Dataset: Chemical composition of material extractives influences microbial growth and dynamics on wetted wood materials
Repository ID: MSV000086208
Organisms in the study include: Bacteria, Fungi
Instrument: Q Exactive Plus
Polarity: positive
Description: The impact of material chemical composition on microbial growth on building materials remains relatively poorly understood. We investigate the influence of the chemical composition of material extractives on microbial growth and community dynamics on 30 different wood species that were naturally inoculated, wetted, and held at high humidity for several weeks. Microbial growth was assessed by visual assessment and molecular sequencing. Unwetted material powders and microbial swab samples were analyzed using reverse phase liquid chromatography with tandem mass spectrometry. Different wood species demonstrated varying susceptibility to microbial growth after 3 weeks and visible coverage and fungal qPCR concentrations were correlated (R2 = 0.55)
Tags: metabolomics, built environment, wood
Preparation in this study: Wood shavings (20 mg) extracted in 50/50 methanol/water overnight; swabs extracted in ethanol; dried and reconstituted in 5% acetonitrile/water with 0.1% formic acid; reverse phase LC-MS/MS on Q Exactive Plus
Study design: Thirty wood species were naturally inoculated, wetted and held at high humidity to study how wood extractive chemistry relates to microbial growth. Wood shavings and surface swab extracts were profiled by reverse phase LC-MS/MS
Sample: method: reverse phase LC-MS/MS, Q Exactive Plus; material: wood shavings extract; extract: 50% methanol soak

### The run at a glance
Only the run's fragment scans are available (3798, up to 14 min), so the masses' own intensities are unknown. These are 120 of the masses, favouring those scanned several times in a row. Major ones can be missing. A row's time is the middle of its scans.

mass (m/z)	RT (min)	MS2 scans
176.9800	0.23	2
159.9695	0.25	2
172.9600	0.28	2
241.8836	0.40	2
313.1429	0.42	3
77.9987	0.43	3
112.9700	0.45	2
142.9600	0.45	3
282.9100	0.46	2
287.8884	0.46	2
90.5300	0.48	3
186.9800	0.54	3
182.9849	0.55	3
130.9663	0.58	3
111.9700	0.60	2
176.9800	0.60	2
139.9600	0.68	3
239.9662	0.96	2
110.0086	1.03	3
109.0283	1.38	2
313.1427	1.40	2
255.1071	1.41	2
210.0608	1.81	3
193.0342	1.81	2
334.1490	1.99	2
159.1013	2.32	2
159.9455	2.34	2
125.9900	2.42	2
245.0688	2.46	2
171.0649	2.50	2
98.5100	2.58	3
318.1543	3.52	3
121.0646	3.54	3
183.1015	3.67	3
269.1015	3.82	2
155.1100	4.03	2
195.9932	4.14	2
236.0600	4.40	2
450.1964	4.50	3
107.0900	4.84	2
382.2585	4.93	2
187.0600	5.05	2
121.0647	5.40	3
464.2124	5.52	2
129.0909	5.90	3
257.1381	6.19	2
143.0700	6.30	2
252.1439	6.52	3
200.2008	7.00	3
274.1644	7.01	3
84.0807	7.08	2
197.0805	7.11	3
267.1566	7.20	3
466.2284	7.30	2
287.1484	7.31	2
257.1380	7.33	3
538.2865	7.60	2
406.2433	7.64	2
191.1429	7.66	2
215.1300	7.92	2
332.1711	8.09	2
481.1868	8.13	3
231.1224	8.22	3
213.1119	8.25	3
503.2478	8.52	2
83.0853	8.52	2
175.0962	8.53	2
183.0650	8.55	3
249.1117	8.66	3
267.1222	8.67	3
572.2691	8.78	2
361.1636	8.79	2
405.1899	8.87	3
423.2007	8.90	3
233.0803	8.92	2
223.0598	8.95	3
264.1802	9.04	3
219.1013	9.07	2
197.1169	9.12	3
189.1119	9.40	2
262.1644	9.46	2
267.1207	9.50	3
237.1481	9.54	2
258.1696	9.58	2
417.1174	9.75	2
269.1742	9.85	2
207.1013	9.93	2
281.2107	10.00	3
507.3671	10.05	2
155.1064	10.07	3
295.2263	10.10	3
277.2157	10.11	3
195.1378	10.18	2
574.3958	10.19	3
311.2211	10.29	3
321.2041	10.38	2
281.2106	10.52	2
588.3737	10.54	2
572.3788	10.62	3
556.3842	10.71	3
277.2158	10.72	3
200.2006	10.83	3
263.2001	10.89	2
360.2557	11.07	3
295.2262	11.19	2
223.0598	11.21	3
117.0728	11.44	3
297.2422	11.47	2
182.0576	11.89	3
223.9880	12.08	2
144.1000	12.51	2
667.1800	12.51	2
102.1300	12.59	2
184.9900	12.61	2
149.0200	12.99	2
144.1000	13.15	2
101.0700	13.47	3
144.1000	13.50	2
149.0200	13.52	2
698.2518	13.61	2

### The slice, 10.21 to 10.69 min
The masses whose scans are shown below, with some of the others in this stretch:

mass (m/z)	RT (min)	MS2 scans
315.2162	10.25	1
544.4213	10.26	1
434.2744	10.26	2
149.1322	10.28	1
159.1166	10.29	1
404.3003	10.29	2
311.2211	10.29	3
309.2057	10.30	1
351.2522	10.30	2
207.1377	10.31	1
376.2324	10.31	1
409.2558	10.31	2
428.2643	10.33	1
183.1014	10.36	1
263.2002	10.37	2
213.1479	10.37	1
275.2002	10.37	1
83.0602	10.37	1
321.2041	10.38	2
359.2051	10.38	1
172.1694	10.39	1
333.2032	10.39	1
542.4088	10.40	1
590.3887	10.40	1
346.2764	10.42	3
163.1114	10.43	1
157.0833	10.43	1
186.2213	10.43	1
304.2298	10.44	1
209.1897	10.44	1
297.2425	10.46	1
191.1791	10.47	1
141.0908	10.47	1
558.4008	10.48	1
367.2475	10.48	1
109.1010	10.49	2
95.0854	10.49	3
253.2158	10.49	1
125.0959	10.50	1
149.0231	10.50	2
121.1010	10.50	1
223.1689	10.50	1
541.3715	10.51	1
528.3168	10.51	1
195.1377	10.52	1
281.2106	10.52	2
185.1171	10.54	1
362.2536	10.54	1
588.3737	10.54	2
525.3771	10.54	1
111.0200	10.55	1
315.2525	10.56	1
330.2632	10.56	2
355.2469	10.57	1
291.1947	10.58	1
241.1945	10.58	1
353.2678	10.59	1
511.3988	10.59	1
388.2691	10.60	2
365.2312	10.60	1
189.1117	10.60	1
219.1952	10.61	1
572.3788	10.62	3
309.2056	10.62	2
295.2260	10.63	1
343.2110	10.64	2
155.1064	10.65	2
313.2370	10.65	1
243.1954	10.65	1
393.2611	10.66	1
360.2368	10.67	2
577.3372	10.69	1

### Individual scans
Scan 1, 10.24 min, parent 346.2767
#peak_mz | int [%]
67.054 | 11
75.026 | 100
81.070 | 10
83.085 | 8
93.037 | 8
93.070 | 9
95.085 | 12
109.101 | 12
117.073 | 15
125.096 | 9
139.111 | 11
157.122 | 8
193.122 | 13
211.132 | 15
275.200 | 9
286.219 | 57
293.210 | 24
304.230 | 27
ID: Neutral losses: C3H6 to 304.230. By mass alone: 157.122 C9H17O2+, 139.111 C9H15O+, 125.096 C8H13O+, 109.101 C8H13+, 95.085 C7H11+, 93.070 C7H9+, 83.085 C6H11+, 81.070 C6H9+, 67.054 C5H7+. Candidate ion formulas, none certain: C19H40NO2S+ 0.18. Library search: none.

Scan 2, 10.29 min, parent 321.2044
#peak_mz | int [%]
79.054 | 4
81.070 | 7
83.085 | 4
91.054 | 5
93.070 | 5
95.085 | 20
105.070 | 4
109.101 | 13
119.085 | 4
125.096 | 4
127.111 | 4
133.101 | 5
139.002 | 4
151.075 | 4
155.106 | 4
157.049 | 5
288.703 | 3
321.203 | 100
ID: By mass alone: 133.101 C10H13+, 125.096 C8H13O+, 119.085 C9H11+, 109.101 C8H13+, 105.070 C8H9+, 95.085 C7H11+, 93.070 C7H9+, 91.054 C7H7+, 83.085 C6H11+, 81.070 C6H9+, 79.054 C6H7+. Possible markers: 91.054 (benzyl or tropylium). Candidate ion formulas, none certain: C19H29O4+ 0.31. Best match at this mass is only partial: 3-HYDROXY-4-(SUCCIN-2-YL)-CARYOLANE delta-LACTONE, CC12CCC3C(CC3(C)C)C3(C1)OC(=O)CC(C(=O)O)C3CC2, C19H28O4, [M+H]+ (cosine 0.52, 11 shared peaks). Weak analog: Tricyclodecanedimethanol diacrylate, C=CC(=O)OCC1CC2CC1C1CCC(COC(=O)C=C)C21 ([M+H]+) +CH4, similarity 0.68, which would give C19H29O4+.

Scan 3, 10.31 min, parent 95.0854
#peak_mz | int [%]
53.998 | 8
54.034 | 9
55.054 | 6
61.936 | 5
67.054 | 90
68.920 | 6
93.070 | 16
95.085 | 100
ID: Ion formula C7H11+; adduct and structure open. Estimated probability 0.99.
Peaks: 95.085 precursor | 67.054 C5H7+ (C2H4 lost) | 55.054 C4H7+ (C3H4 lost)

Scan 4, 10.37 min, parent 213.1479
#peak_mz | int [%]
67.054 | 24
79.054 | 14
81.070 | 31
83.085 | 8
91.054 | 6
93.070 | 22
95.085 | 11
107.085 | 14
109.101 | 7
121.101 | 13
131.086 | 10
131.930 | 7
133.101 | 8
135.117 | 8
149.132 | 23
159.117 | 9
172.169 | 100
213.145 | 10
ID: Ion formula C12H21O3+; adduct and structure open. Estimated probability 1.00.
Peaks: 159.117 C12H15+ (3 H2O lost) | 149.132 C11H17+ (CH2O2 + H2O lost) | 135.117 C10H15+ (C2H6O3 lost) | 133.101 C10H13+ | 131.086 C10H11+ | 121.101 C9H13+ (C3H8O3 lost) | 109.101 C8H13+ | 107.085 C8H11+ | 95.085 C7H11+ | 93.070 C7H9+ | 91.054 C7H7+ | 83.085 C6H11+ | 81.070 C6H9+ | 79.054 C6H7+ | 67.054 C5H7+
Possible structures for C12H22O4 [M+H-H2O]+ (probability): 0.13 Dodecanedioic acid, O=C(O)CCCCCCCCCCC(=O)O | 0.87 not listed

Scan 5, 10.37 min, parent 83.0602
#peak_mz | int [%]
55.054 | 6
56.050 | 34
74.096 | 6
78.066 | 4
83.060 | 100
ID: Likely formula C4H6N2 ([M+H]+, ion C4H7N2+). Estimated probability 0.96.
Peaks: 83.060 precursor | 56.050 C3H6N+ (HCN lost)
Possible structures for C4H6N2 [M+H]+ (probability): 0.38 Fomepizole, Cc1cn[nH]c1 | 0.07 4-methylimidazole, Cc1cnc[nH]1 | 0.55 not listed

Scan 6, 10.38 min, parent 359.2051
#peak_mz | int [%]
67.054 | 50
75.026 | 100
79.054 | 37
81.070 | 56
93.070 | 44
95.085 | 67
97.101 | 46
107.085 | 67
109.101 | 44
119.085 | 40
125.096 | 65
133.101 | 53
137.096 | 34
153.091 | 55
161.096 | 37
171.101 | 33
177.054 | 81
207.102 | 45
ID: Ion formula probably C18H31O7+. This ion alone may not settle the call. Estimated probability 0.63.
Peaks: 177.054 C10H9O3+ | 171.101 C9H15O3+ | 161.096 C11H13O+ | 153.091 C9H13O2+ | 137.096 C9H13O+ | 133.101 C10H13+ | 125.096 C8H13O+ | 119.085 C9H11+ | 109.101 C8H13+ | 107.085 C8H11+ | 97.101 C7H13+ | 95.085 C7H11+ | 93.070 C7H9+ | 81.070 C6H9+ | 79.054 C6H7+ | 67.054 C5H7+

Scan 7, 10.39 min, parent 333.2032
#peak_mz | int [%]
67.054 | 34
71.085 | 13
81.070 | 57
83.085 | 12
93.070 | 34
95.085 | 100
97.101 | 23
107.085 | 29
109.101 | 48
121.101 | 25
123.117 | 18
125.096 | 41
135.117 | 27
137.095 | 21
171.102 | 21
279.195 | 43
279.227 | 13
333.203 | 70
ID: Likely formula C18H30O4 ([M+Na]+, ion C18H30NaO4+). Estimated probability 0.88.
Peaks: 333.203 precursor | 279.195 C17H27O3+ (CH3NaO lost) | 171.102 C9H15O3+ | 137.095 C9H13O+ | 135.117 C10H15+ | 125.096 C8H13O+ | 123.117 C9H15+ | 121.101 C9H13+ | 109.101 C8H13+ | 107.085 C8H11+ | 97.101 C7H13+ | 95.085 C7H11+ | 93.070 C7H9+ | 83.085 C6H11+ | 81.070 C6H9+ | 71.085 C5H11+ | 67.054 C5H7+

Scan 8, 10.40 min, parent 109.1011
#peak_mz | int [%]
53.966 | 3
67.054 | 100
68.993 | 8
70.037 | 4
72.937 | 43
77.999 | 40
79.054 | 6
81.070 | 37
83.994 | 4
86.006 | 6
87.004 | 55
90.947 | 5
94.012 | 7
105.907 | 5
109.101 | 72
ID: Ion formula C8H13+; adduct and structure open. Possibly formed in the source.

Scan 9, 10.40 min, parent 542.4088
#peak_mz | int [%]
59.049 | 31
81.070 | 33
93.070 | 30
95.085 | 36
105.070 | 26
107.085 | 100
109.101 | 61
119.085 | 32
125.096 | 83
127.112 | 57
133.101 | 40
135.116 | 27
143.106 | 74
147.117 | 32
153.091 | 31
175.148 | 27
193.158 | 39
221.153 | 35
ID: By mass alone: 147.117 C11H15+, 143.106 C8H15O2+, 135.116 C10H15+, 133.101 C10H13+, 127.112 C8H15O+, 125.096 C8H13O+, 119.085 C9H11+, 109.101 C8H13+, 107.085 C8H11+, 105.070 C8H9+, 95.085 C7H11+, 93.070 C7H9+, 81.070 C6H9+, 59.049 C3H7O+. No formula scored well. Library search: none.

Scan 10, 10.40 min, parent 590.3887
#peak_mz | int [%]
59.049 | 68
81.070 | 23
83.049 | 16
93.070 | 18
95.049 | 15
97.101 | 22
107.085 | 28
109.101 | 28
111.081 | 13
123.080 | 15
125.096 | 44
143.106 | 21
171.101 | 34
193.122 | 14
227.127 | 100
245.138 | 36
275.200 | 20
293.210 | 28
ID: Candidate ion formulas, none certain: C30H56NO10+ 0.76. Under C30H56NO10+: fragments: 293.210 C18H29O3+, 275.200 C18H27O2+, 245.138 C12H21O5+, 227.127 C12H19O4+, 193.122 C12H17O2+, 171.101 C9H15O3+, 143.106 C8H15O2+, 125.096 C8H13O+, 123.080 C8H11O+, 111.081 C7H11O+, 109.101 C8H13+, 107.085 C8H11+, 97.101 C7H13+, 95.049 C6H7O+, 93.070 C7H9+, 83.049 C5H7O+, 81.070 C6H9+, 59.049 C3H7O+. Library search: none.

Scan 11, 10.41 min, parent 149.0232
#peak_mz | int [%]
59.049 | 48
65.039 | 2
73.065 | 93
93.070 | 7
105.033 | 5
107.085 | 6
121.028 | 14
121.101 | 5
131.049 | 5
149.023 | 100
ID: Ion formula C8H5O3+; adduct and structure open. Possibly formed in the source.

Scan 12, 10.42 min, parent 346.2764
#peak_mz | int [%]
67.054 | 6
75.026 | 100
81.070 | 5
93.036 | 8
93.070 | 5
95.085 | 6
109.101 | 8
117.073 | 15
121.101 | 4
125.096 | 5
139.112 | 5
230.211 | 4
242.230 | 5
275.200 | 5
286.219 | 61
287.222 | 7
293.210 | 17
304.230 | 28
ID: Neutral losses: C3H6 to 304.230. By mass alone: 139.112 C9H15O+, 109.101 C8H13+, 95.085 C7H11+, 67.054 C5H7+. Candidate ion formulas, none certain: C19H40NO2S+ 0.23. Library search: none.

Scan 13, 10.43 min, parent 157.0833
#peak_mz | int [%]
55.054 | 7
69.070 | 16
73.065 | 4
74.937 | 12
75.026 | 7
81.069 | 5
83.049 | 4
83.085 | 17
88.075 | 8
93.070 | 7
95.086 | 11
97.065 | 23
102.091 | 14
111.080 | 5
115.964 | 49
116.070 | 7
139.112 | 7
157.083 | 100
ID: Ion formula probably C6H14NaO3+. The call may need more than this one scan.

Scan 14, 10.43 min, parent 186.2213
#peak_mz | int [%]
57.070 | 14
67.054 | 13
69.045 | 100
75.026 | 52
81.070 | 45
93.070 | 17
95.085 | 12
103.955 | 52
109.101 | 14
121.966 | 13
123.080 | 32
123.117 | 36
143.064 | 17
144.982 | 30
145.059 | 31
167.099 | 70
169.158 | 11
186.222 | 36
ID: Ion formula probably C12H28N+. The call may need more than this one scan. Some main peaks are unassigned, so the spectrum may be mixed.

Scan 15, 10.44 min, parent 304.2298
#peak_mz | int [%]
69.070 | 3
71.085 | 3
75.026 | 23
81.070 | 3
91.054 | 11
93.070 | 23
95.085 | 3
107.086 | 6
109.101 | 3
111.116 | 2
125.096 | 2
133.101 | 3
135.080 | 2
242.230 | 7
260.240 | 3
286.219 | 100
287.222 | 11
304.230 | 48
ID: Formula only (level 4): ion C16H34NO2S+; adduct uncertain.
Peaks: 304.230 precursor | 286.219 C16H32NOS+ (H2O lost) | 107.086 C8H11+ | 93.070 C7H9+ | 91.054 C7H7+ | 75.026 C3H7S+

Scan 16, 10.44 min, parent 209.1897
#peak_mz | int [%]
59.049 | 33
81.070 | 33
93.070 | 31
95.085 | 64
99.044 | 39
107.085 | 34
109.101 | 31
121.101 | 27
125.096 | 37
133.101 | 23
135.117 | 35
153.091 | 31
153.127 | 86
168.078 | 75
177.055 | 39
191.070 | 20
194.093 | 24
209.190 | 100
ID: Likely formula C14H24O ([M+H]+, ion C14H25O+). Estimated probability 0.85.
Peaks: 209.190 precursor | 153.127 C10H17O+ (C4H8 lost) | 135.117 C10H15+ (C4H10O lost) | 125.096 C8H13O+ (C6H12 lost) | 121.101 C9H13+ (C5H12O lost) | 109.101 C8H13+ | 107.085 C8H11+ | 95.085 C7H11+ | 93.070 C7H9+ | 81.070 C6H9+ | 59.049 C3H7O+

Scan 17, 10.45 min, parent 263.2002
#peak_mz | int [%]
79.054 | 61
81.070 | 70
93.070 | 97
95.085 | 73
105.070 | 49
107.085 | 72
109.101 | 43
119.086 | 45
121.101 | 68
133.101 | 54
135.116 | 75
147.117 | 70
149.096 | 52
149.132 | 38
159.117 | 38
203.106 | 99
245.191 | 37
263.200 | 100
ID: Ion formula C17H27O2+; adduct and structure open. Estimated probability 1.00.
Peaks: 263.200 precursor | 245.191 C17H25O+ (H2O lost) | 159.117 C12H15+ | 149.132 C11H17+ | 149.096 C10H13O+ | 147.117 C11H15+ | 135.116 C10H15+ | 133.101 C10H13+ | 121.101 C9H13+ | 119.086 C9H11+ | 109.101 C8H13+ | 107.085 C8H11+ | 105.070 C8H9+ | 95.085 C7H11+ | 93.070 C7H9+ | 81.070 C6H9+ | 79.054 C6H7+

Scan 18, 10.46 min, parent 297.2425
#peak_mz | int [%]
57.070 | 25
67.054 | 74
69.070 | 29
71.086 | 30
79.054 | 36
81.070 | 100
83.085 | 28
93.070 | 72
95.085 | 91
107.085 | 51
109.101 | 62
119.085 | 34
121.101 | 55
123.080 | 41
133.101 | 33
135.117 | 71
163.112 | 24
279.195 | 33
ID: Tentatively the lipid FA 18:1;O2 (C18H34O4, [M+H-H2O]+). Estimated probability 0.51.
Peaks: 163.112 C11H15O+ | 135.117 C10H15+ | 133.101 C10H13+ | 123.080 C8H11O+ | 121.101 C9H13+ | 119.085 C9H11+ | 109.101 C8H13+ | 107.085 C8H11+ | 95.085 C7H11+ | 93.070 C7H9+ | 83.085 C6H11+ | 81.070 C6H9+ | 79.054 C6H7+ | 71.086 C5H11+ | 69.070 C5H9+ | 67.054 C5H7+ | 57.070 C4H9+

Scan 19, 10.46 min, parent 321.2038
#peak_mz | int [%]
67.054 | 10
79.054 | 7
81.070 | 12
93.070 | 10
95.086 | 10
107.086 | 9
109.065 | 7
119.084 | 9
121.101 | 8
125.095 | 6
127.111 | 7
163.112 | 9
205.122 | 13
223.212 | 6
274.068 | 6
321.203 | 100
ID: Likely formula C17H30O4 ([M+Na]+, ion C17H30NaO4+). This ion alone may not settle the call. Estimated probability 0.91.
Peaks: 321.203 precursor | 163.112 C11H15O+ | 127.111 C8H15O+ | 125.095 C8H13O+ | 121.101 C9H13+ | 119.084 C9H11+ | 109.065 C7H9O+ | 107.086 C8H11+ | 95.086 C7H11+ | 93.070 C7H9+ | 81.070 C6H9+ | 79.054 C6H7+ | 67.054 C5H7+

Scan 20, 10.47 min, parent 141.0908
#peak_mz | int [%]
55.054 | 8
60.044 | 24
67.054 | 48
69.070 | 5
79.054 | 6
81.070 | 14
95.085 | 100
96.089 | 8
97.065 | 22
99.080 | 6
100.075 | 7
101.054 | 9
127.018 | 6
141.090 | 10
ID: Ion formula C8H13O2+; adduct and structure open. Estimated probability 1.00.
Peaks: 141.090 precursor | 99.080 C6H11O+ (C2H2O lost) | 97.065 C6H9O+ (C2H4O lost) | 95.085 C7H11+ (CH2O2 lost) | 81.070 C6H9+ (C2H4O2 lost) | 79.054 C6H7+ (C2H6O2 lost) | 69.070 C5H9+ (C3H4O2 lost) | 67.054 C5H7+ (C3H6O2 lost) | 55.054 C4H7+ (C4H6O2 lost)

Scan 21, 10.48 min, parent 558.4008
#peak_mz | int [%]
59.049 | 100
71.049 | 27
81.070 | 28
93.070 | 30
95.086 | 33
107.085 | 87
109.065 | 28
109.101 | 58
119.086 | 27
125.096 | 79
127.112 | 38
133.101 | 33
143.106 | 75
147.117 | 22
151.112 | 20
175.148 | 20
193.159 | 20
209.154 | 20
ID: By mass alone: 151.112 C10H15O+, 147.117 C11H15+, 133.101 C10H13+, 127.112 C8H15O+, 125.096 C8H13O+, 119.086 C9H11+, 109.101 C8H13+, 109.065 C7H9O+, 107.085 C8H11+, 95.086 C7H11+, 93.070 C7H9+, 81.070 C6H9+, 71.049 C4H7O+, 59.049 C3H7O+. Candidate ion formulas, none certain: C30H56NO8+ 0.45. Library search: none.

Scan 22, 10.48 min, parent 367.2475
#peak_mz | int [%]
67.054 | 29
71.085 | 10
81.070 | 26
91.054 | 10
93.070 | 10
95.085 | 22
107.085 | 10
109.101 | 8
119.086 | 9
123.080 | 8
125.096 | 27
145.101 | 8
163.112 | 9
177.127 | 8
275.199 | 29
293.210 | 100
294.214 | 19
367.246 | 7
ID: Ion formula C21H35O5+; adduct and structure open. Estimated probability 0.96.
Peaks: 367.246 precursor | 293.210 C18H29O3+ (C3H6O2 lost) | 275.199 C18H27O2+ (C3H8O3 lost) | 177.127 C12H17O+ | 163.112 C11H15O+ | 145.101 C11H13+ | 125.096 C8H13O+ | 123.080 C8H11O+ | 119.086 C9H11+ | 109.101 C8H13+ | 107.085 C8H11+ | 95.085 C7H11+ | 93.070 C7H9+ | 91.054 C7H7+ | 81.070 C6H9+ | 71.085 C5H11+ | 67.054 C5H7+

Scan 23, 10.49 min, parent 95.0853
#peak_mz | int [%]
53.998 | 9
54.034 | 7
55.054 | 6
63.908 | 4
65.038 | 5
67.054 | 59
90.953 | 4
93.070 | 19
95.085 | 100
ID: Ion formula C7H11+; adduct and structure open. Estimated probability 0.99.
Peaks: 95.085 precursor | 67.054 C5H7+ (C2H4 lost) | 65.038 C5H5+ (C2H6 lost) | 55.054 C4H7+ (C3H4 lost)

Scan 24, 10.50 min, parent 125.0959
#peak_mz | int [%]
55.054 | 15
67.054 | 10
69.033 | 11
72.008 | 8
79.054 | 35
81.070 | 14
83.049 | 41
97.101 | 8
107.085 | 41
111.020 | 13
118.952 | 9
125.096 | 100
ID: Ion formula C8H13O+; adduct and structure open. Estimated probability 1.00.
Peaks: 125.096 precursor | 107.085 C8H11+ (H2O lost) | 97.101 C7H13+ (CO lost) | 83.049 C5H7O+ (C3H6 lost) | 81.070 C6H9+ (C2H4O lost) | 79.054 C6H7+ (C2H6O lost) | 69.033 C4H5O+ (C4H8 lost) | 67.054 C5H7+ (C3H6O lost) | 55.054 C4H7+ (C4H6O lost)

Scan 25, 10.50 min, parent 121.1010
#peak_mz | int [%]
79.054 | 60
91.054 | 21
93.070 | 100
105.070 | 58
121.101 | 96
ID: Ion formula C9H13+; adduct and structure open. Possibly formed in the source. Estimated probability 1.00.
Peaks: 121.101 precursor | 105.070 C8H9+ (CH4 lost) | 93.070 C7H9+ (C2H4 lost) | 91.054 C7H7+ (C2H6 lost) | 79.054 C6H7+ (C3H6 lost)

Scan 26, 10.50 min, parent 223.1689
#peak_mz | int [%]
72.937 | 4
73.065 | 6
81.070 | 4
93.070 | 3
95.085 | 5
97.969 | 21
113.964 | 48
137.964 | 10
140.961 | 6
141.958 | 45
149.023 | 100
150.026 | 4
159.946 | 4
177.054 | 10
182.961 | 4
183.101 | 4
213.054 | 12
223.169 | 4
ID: Ion formula probably C14H23O2+. The call may need more than this one scan. Some main peaks are unassigned, so the spectrum may be mixed.

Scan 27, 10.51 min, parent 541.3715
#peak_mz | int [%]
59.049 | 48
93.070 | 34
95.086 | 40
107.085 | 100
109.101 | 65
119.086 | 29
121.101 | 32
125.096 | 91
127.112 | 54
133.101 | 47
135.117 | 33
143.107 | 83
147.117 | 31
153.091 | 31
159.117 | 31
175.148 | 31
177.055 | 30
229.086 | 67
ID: Ion formula probably C30H53O8+. Estimated probability 0.56.
Peaks: 229.086 C14H13O3+ | 177.055 C10H9O3+ | 175.148 C13H19+ | 159.117 C12H15+ | 153.091 C9H13O2+ | 147.117 C11H15+ | 143.107 C8H15O2+ | 135.117 C10H15+ | 133.101 C10H13+ | 127.112 C8H15O+ | 125.096 C8H13O+ | 121.101 C9H13+ | 119.086 C9H11+ | 109.101 C8H13+ | 107.085 C8H11+ | 95.086 C7H11+ | 93.070 C7H9+ | 59.049 C3H7O+

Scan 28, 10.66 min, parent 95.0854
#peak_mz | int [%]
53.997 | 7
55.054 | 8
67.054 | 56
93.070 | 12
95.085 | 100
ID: Ion formula C7H11+; adduct and structure open. Estimated probability 0.99.
Peaks: 95.085 precursor | 67.054 C5H7+ (C2H4 lost) | 55.054 C4H7+ (C3H4 lost)

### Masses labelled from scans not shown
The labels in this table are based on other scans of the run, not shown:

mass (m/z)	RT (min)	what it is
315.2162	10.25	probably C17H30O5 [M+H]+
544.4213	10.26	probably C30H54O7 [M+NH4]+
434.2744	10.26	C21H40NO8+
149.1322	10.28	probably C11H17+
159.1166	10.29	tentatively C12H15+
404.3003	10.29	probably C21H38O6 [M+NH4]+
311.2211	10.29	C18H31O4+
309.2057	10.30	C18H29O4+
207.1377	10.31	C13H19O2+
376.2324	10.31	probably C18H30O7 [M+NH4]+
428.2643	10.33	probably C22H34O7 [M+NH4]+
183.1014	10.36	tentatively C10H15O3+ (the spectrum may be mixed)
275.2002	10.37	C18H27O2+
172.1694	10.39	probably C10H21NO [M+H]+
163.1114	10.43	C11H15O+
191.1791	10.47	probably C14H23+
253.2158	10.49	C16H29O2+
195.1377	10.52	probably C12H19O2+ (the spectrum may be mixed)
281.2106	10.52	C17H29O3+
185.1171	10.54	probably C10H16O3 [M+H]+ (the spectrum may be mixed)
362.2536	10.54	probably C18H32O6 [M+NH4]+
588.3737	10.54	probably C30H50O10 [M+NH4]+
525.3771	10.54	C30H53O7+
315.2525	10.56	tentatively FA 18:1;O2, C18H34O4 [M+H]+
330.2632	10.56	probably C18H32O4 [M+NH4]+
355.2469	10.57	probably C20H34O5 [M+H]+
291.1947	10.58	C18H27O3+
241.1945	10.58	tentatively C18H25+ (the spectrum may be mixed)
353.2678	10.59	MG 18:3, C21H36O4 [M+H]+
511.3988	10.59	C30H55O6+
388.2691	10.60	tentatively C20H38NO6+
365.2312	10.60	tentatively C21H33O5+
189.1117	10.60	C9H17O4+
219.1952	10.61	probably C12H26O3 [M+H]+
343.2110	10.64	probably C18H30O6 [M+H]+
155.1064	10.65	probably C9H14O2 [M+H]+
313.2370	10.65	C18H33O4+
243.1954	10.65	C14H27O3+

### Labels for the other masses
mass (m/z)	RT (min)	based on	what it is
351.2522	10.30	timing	probably [M+H-2H2O]+ of the molecule that gives 404.3003 (C21H38O6)
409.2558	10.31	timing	probably [M+Na]+ of the molecule that gives 404.3003 (C21H38O6)
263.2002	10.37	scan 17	C17H27O2+
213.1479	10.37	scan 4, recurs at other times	C12H21O3+ (perhaps background, or a peak's tail)
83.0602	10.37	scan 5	probably C4H6N2 [M+H]+
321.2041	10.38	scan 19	probably C17H30O4 [M+Na]+
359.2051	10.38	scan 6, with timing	probably [M+H]+ of the molecule that gives 376.2324 (C18H30O7)
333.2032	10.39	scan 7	probably C18H30O4 [M+Na]+
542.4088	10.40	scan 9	not assigned
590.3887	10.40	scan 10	not assigned
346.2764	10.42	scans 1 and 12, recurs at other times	not assigned (perhaps background, or a peak's tail)
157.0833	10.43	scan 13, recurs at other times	tentatively C6H14NaO3+ (perhaps background, or a peak's tail)
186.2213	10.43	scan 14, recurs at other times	tentatively C12H28N+ (the spectrum may be mixed) (perhaps background, or a peak's tail)
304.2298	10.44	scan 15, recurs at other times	C16H34NO2S+ (perhaps background, or a peak's tail)
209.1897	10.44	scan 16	probably C14H24O [M+H]+
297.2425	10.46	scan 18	tentatively FA 18:1;O2, C18H34O4 [M+H-H2O]+
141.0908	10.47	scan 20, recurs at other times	C8H13O2+ (perhaps background, or a peak's tail)
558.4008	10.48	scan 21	not assigned
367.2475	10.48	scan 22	C21H35O5+
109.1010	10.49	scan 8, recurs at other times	probably C8H13+ (perhaps background, or a peak's tail)
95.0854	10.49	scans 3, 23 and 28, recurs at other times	C7H11+ (perhaps background, or a peak's tail)
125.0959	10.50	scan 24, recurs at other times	C8H13O+ (perhaps background, or a peak's tail)
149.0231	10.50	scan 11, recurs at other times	probably C8H5O3+ (perhaps background, or a peak's tail)
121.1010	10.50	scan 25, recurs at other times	C9H13+ (perhaps background, or a peak's tail)
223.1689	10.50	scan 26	tentatively C14H23O2+ (the spectrum may be mixed)
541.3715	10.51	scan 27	tentatively C30H53O8+
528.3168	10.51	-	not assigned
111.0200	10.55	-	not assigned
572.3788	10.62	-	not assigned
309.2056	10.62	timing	probably [2M+H]+ of the molecule that gives 155.1064 (C9H14O2)
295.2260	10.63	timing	probably [M+H-H2O]+ of the molecule that gives 330.2632 (C18H32O4)
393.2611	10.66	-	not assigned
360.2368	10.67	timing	probably [M+NH4]+ of the molecule that gives 343.2110 (C18H30O6)
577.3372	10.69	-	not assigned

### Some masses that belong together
- At 10.29 min, 3 masses probably come from one molecule, C21H38O6: 404.3003 [M+NH4]+, 409.2558 [M+Na]+ and 351.2522 [M+H-2H2O]+.
- At 10.31 min, 2 masses probably come from one molecule, C18H30O7: 376.2324 [M+NH4]+ and 359.2051 [M+H]+.
- At 10.56 min, 2 masses probably come from one molecule, C18H32O4: 330.2632 [M+NH4]+ and 295.2260 [M+H-H2O]+.
- At 10.64 min, 2 masses probably come from one molecule, C18H30O6: 343.2110 [M+H]+ and 360.2368 [M+NH4]+.
- At 10.65 min, 2 masses probably come from one molecule, C9H14O2: 155.1064 [M+H]+ and 309.2056 [2M+H]+.